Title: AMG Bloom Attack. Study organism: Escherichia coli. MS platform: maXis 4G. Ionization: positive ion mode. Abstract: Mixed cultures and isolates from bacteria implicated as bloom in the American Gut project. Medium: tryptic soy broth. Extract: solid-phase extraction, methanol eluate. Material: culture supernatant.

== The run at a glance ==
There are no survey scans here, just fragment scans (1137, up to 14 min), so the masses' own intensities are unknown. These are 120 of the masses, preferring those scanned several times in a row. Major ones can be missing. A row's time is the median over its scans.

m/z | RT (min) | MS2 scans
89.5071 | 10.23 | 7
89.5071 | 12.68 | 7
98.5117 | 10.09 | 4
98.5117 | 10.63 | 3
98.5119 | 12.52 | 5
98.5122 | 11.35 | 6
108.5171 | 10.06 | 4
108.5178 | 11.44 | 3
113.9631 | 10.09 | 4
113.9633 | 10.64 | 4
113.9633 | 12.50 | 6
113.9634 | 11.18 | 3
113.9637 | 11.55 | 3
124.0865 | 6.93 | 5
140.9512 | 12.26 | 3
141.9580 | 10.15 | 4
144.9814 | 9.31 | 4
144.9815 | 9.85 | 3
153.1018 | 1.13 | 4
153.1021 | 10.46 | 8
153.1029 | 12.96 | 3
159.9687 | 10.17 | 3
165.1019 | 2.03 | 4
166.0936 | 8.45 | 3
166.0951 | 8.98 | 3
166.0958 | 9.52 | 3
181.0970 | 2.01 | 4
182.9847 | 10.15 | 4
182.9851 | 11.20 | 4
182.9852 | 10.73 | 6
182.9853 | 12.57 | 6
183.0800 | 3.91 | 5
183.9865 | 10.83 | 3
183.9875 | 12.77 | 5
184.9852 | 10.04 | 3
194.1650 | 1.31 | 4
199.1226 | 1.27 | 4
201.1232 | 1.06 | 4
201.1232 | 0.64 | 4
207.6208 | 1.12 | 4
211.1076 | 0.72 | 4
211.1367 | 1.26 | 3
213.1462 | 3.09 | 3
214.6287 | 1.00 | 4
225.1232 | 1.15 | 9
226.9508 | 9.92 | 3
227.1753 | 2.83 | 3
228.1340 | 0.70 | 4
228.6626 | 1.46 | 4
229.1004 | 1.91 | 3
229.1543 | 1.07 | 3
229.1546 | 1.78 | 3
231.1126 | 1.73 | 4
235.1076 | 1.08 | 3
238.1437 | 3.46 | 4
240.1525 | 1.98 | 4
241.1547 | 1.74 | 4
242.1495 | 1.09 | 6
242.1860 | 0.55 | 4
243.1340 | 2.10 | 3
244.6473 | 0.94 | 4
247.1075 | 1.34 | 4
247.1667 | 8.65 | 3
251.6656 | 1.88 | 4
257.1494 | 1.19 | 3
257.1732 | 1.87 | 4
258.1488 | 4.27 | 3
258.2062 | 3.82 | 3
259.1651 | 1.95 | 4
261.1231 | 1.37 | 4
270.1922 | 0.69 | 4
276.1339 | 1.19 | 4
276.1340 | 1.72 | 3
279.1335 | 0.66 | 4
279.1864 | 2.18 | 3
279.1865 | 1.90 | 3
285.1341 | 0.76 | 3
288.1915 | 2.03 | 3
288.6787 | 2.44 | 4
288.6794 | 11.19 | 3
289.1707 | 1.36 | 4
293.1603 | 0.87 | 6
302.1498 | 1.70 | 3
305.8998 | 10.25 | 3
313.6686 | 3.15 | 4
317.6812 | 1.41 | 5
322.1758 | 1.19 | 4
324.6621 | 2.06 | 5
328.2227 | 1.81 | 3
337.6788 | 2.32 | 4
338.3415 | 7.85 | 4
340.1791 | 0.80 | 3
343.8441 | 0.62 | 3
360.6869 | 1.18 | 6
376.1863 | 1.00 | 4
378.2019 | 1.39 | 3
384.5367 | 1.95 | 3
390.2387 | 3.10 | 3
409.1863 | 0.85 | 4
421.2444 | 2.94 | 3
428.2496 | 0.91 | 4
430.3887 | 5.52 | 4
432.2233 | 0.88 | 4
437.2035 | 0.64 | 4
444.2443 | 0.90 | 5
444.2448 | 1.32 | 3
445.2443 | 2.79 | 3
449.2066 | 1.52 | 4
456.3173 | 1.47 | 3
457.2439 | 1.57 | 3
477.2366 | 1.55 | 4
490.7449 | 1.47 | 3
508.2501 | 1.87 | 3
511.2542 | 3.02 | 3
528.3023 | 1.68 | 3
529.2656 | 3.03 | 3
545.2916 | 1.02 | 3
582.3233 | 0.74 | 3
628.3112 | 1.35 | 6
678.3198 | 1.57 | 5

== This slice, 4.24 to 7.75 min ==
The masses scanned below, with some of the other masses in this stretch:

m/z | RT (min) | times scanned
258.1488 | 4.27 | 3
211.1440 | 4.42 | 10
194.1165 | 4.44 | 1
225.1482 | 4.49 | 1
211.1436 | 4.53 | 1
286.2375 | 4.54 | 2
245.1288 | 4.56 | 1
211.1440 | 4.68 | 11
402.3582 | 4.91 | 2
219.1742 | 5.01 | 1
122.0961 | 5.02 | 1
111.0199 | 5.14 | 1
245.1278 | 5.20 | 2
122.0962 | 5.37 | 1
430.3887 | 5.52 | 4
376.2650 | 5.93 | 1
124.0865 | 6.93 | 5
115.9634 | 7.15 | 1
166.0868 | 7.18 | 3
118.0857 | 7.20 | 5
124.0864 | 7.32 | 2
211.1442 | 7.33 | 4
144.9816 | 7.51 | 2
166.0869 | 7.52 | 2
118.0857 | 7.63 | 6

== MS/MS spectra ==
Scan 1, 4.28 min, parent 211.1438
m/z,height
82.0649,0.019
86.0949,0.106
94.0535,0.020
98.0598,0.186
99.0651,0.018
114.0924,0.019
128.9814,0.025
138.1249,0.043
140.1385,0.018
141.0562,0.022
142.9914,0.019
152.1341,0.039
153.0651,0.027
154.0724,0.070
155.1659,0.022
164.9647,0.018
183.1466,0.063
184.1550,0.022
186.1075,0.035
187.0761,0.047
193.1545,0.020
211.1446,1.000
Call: Tentatively Cyclo(proline-leucine), CC(C)CC1NC(=O)C2CCCN2C1=O or a related isomer (C11H18N2O2, [M+H]+). Likely class: Carboxylic acids and derivatives.
Peak formulas, by exact mass:
- 211.1446 = C11H19N2O2+ (precursor)
- 183.1466 = C10H19N2O+ (loss of CO)
- 153.0651 = C7H9N2O2+ (loss of C4H10)
- 114.0924 = C6H12NO+ (loss of C5H7NO)
- 98.0598 = C5H8NO+
- 86.0949 = C5H12N+
- 82.0649 = C5H8N+

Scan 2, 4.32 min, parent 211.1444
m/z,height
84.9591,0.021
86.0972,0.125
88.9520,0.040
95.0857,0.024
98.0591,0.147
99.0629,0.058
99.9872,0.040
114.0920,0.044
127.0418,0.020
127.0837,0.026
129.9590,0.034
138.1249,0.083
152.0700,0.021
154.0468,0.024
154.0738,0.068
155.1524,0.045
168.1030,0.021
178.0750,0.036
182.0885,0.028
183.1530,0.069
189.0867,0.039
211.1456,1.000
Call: Tentatively Cyclo(proline-leucine), CC(C)CC1NC(=O)C2CCCN2C1=O or a related isomer (C11H18N2O2, [M+H]+).

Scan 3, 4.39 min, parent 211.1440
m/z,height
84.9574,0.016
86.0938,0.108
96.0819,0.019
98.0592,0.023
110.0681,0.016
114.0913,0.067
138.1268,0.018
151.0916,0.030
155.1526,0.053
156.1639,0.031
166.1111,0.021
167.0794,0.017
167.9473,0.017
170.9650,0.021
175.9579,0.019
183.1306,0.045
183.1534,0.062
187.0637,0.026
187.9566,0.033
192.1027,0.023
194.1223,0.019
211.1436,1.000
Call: Tentative composition C11H19N2O2+.

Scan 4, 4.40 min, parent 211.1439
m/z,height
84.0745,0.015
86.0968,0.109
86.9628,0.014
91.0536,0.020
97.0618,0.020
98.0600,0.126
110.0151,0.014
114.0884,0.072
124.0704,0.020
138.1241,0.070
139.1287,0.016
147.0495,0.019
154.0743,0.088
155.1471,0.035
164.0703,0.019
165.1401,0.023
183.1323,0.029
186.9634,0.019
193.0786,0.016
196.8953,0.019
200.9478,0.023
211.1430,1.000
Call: Tentatively Cyclo(proline-leucine), CC(C)CC1NC(=O)C2CCCN2C1=O or a related isomer (C11H18N2O2, [M+H]+).

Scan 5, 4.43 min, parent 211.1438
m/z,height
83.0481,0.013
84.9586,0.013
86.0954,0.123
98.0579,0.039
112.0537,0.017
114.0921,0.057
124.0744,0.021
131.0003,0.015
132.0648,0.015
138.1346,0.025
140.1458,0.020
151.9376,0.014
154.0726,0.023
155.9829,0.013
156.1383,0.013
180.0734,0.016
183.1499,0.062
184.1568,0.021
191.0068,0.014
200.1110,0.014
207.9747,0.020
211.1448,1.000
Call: Tentatively Cyclo(proline-leucine), CC(C)CC1NC(=O)C2CCCN2C1=O or a related isomer (C11H18N2O2, [M+H]+). Likely class: Carboxylic acids and derivatives.
Peak formulas, by exact mass:
- 211.1448 = C11H19N2O2+ (precursor)
- 183.1499 = C10H19N2O+ (loss of CO)
- 156.1383 = C9H18NO+ (loss of C2HNO)
- 124.0744 = C7H10NO+ (loss of C4H9NO)
- 114.0921 = C6H12NO+ (loss of C5H7NO)
- 86.0954 = C5H12N+
- 83.0481 = C5H7O+
Possible structures for C11H18N2O2 [M+H]+ (probability):
- Cyclo(proline-leucine), CC(C)CC1NC(=O)C2CCCN2C1=O 34%
- CCCCC1NC(=O)C2CCCN2C1=O 9%
- other 57%

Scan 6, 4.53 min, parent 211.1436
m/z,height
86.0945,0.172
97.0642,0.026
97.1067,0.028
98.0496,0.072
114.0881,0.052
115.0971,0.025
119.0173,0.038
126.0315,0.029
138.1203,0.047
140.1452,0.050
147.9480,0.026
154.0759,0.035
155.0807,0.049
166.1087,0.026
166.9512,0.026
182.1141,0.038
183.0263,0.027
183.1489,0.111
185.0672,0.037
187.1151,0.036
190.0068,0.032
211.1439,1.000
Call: Tentative composition C11H19N2O2+.

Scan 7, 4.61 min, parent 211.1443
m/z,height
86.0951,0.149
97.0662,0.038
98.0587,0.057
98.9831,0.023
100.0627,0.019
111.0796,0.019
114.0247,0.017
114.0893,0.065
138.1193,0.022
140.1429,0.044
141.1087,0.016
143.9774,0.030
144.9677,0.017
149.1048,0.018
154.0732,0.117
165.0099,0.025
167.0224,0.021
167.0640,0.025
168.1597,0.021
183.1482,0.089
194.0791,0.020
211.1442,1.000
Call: Tentatively Cyclo(proline-leucine), CC(C)CC1NC(=O)C2CCCN2C1=O or a related isomer (C11H18N2O2, [M+H]+). Likely class: Carboxylic acids and derivatives.
Peak formulas, by exact mass:
- 211.1442 = C11H19N2O2+ (precursor)
- 183.1482 = C10H19N2O+ (loss of CO)
- 140.1429 = C9H18N+ (loss of C2HNO2)
- 114.0893 = C6H12NO+ (loss of C5H7NO)
- 111.0796 = C7H11O+
- 98.0587 = C5H8NO+
- 86.0951 = C5H12N+
Possible structures for C11H18N2O2 [M+H]+ (probability):
- Cyclo(proline-leucine), CC(C)CC1NC(=O)C2CCCN2C1=O 43%
- other 57%

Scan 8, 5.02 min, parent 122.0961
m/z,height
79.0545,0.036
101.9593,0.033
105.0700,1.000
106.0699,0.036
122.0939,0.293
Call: Ion formula C8H12N+; adduct and structure open. Likely class: Benzene and substituted derivatives.
Peak formulas, by exact mass:
- 105.0700 = C8H9+ (loss of NH3)

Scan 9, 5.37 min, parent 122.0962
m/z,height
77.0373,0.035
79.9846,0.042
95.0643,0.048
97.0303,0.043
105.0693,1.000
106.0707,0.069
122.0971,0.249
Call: Ion formula C8H12N+; adduct and structure open. Likely class: Benzene and substituted derivatives.
Peak formulas, by exact mass:
- 122.0971 = C8H12N+ (precursor)
- 105.0693 = C8H9+ (loss of NH3)

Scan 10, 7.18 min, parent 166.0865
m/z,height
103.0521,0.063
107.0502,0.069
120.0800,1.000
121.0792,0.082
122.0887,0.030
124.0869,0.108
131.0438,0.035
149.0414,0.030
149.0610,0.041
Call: [M+H]+ of Phenylalanine (C9H11NO2); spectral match. NC(Cc1ccccc1)C(=O)O. Belongs to Carboxylic acids and derivatives.
Peak formulas, by exact mass:
- 120.0800 = C8H10N+ (loss of CH2O2)
- 107.0502 = C7H7O+ (loss of C2H5NO)
- 103.0521 = C8H7+ (loss of CH5NO2)

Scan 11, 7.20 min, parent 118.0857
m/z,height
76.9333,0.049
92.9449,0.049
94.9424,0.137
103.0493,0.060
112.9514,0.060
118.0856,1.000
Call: Tentative composition C5H12NO2+.

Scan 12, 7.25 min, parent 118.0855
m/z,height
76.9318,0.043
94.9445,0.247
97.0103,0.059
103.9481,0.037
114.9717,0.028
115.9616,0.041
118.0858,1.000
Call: Tentative composition C5H12NO2+.

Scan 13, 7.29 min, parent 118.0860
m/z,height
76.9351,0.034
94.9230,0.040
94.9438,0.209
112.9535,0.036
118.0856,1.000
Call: Tentative composition C5H12NO2+.

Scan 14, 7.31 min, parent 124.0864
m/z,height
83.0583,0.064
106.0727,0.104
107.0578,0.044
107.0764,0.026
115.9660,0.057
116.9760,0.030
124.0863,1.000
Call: Ion formula C6H10N3+; adduct and structure open. This scan alone may not settle the call.

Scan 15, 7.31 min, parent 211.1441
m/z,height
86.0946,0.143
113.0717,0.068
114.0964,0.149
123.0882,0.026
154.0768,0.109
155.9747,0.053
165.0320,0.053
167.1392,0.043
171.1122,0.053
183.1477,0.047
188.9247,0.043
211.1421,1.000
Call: Tentative composition C11H19N2O2+.

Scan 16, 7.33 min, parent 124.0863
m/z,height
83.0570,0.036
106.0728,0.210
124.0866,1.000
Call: Ion formula C6H10N3+; adduct and structure open. This scan alone may not settle the call.

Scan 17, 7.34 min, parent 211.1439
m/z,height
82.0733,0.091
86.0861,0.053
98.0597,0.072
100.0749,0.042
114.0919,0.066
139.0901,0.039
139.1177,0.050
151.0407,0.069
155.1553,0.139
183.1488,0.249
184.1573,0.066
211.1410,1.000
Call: Tentatively Cyclo(proline-leucine), CC(C)CC1NC(=O)C2CCCN2C1=O or a related isomer (C11H18N2O2, [M+H]+).

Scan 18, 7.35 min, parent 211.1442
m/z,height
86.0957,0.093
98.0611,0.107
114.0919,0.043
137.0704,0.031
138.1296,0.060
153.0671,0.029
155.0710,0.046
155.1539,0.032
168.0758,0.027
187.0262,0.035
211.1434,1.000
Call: Tentatively Cyclo(proline-leucine), CC(C)CC1NC(=O)C2CCCN2C1=O or a related isomer (C11H18N2O2, [M+H]+). Likely class: Carboxylic acids and derivatives.
Peak formulas, by exact mass:
- 211.1434 = C11H19N2O2+ (precursor)
- 155.1539 = C9H19N2+ (loss of C2O2)
- 137.0704 = C7H9N2O+ (loss of C4H10O)
- 114.0919 = C6H12NO+ (loss of C5H7NO)
- 98.0611 = C5H8NO+
- 86.0957 = C5H12N+

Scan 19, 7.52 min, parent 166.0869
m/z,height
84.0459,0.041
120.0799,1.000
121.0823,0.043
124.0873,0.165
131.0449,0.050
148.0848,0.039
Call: Tentatively Phenylalanine, NC(Cc1ccccc1)C(=O)O or a related isomer (C9H11NO2, [M+H]+). Likely class: Carboxylic acids and derivatives.
Peak formulas, by exact mass:
- 120.0799 = C8H10N+ (loss of CH2O2)
Possible structures for C9H11NO2 [M+H]+ (probability):
- Phenylalanine, NC(Cc1ccccc1)C(=O)O 44%
- other 56%

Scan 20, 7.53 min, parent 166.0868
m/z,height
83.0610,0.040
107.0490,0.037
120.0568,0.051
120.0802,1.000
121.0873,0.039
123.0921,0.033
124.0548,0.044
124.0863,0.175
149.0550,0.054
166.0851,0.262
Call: Likely Phenylalanine, NC(Cc1ccccc1)C(=O)O (C9H11NO2, [M+H]+). Likely class: Carboxylic acids and derivatives. This scan alone may not settle the call.
Peak formulas, by exact mass:
- 166.0851 = C9H12NO2+ (precursor)
- 120.0802 = C8H10N+ phenylalanine immonium
Possible structures for C9H11NO2 [M+H]+ (probability):
- Phenylalanine, NC(Cc1ccccc1)C(=O)O 80%
- other 20%

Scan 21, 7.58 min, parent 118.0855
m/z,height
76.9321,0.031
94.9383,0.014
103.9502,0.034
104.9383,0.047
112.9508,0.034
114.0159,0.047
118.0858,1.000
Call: Ion formula C5H12NO2+; adduct and structure open. This scan alone may not settle the call.

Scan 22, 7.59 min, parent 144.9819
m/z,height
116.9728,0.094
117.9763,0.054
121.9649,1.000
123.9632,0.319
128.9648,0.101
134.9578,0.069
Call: Likely inorganic or metal-containing ion.

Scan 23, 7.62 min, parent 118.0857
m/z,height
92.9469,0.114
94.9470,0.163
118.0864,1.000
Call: Ion formula C5H12NO2+; adduct and structure open. This scan alone may not settle the call.

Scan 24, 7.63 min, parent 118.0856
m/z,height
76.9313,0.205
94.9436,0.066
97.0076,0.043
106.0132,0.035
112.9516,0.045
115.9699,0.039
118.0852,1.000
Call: Tentative composition C5H12NO2+. This scan alone may not settle the call.

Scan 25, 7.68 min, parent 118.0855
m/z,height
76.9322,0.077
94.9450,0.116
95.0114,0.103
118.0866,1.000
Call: Tentative composition C5H12NO2+.

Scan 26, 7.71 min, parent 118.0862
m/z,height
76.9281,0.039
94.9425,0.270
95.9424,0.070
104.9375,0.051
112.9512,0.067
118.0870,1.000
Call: Ion formula C5H12NO2+; adduct and structure open. This scan alone may not settle the call.

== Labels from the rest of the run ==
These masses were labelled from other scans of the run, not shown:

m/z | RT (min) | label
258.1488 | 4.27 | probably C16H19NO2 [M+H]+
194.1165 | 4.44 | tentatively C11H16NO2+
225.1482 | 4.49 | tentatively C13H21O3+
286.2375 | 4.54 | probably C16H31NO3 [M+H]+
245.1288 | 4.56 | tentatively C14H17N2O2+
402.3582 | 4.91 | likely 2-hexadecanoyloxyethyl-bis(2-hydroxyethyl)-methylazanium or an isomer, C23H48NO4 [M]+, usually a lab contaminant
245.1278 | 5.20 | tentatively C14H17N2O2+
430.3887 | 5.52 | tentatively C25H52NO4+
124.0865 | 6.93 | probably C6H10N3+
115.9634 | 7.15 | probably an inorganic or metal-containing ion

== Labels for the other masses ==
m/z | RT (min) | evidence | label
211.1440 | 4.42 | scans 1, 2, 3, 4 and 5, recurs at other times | tentatively Cyclo(proline-leucine) or an isomer, C11H18N2O2 [M+H]+ (perhaps background, or a peak's tail)
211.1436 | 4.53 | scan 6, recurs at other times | tentatively C11H19N2O2+ (perhaps background, or a peak's tail)
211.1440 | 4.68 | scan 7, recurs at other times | tentatively Cyclo(proline-leucine) or an isomer, C11H18N2O2 [M+H]+ (perhaps background, or a peak's tail)
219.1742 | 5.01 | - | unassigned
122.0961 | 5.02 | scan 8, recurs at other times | C8H12N+ (perhaps background, or a peak's tail)
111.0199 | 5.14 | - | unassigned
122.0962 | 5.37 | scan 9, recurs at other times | C8H12N+ (perhaps background, or a peak's tail)
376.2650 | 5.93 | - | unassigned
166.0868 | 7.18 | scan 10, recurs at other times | putatively Phenylalanine, C9H11NO2 [M+H]+ (perhaps background, or a peak's tail)
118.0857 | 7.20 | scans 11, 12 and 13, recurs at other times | tentatively C5H12NO2+ (perhaps background, or a peak's tail)
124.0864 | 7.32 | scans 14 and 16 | probably C6H10N3+
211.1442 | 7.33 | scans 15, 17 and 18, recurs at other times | tentatively Cyclo(proline-leucine) or an isomer, C11H18N2O2 [M+H]+ (perhaps background, or a peak's tail)
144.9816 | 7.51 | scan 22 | probably an inorganic or metal-containing ion
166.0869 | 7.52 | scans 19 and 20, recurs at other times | likely Phenylalanine, C9H11NO2 [M+H]+ (perhaps background, or a peak's tail)
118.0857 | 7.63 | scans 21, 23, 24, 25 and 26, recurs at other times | probably C5H12NO2+ (perhaps background, or a peak's tail)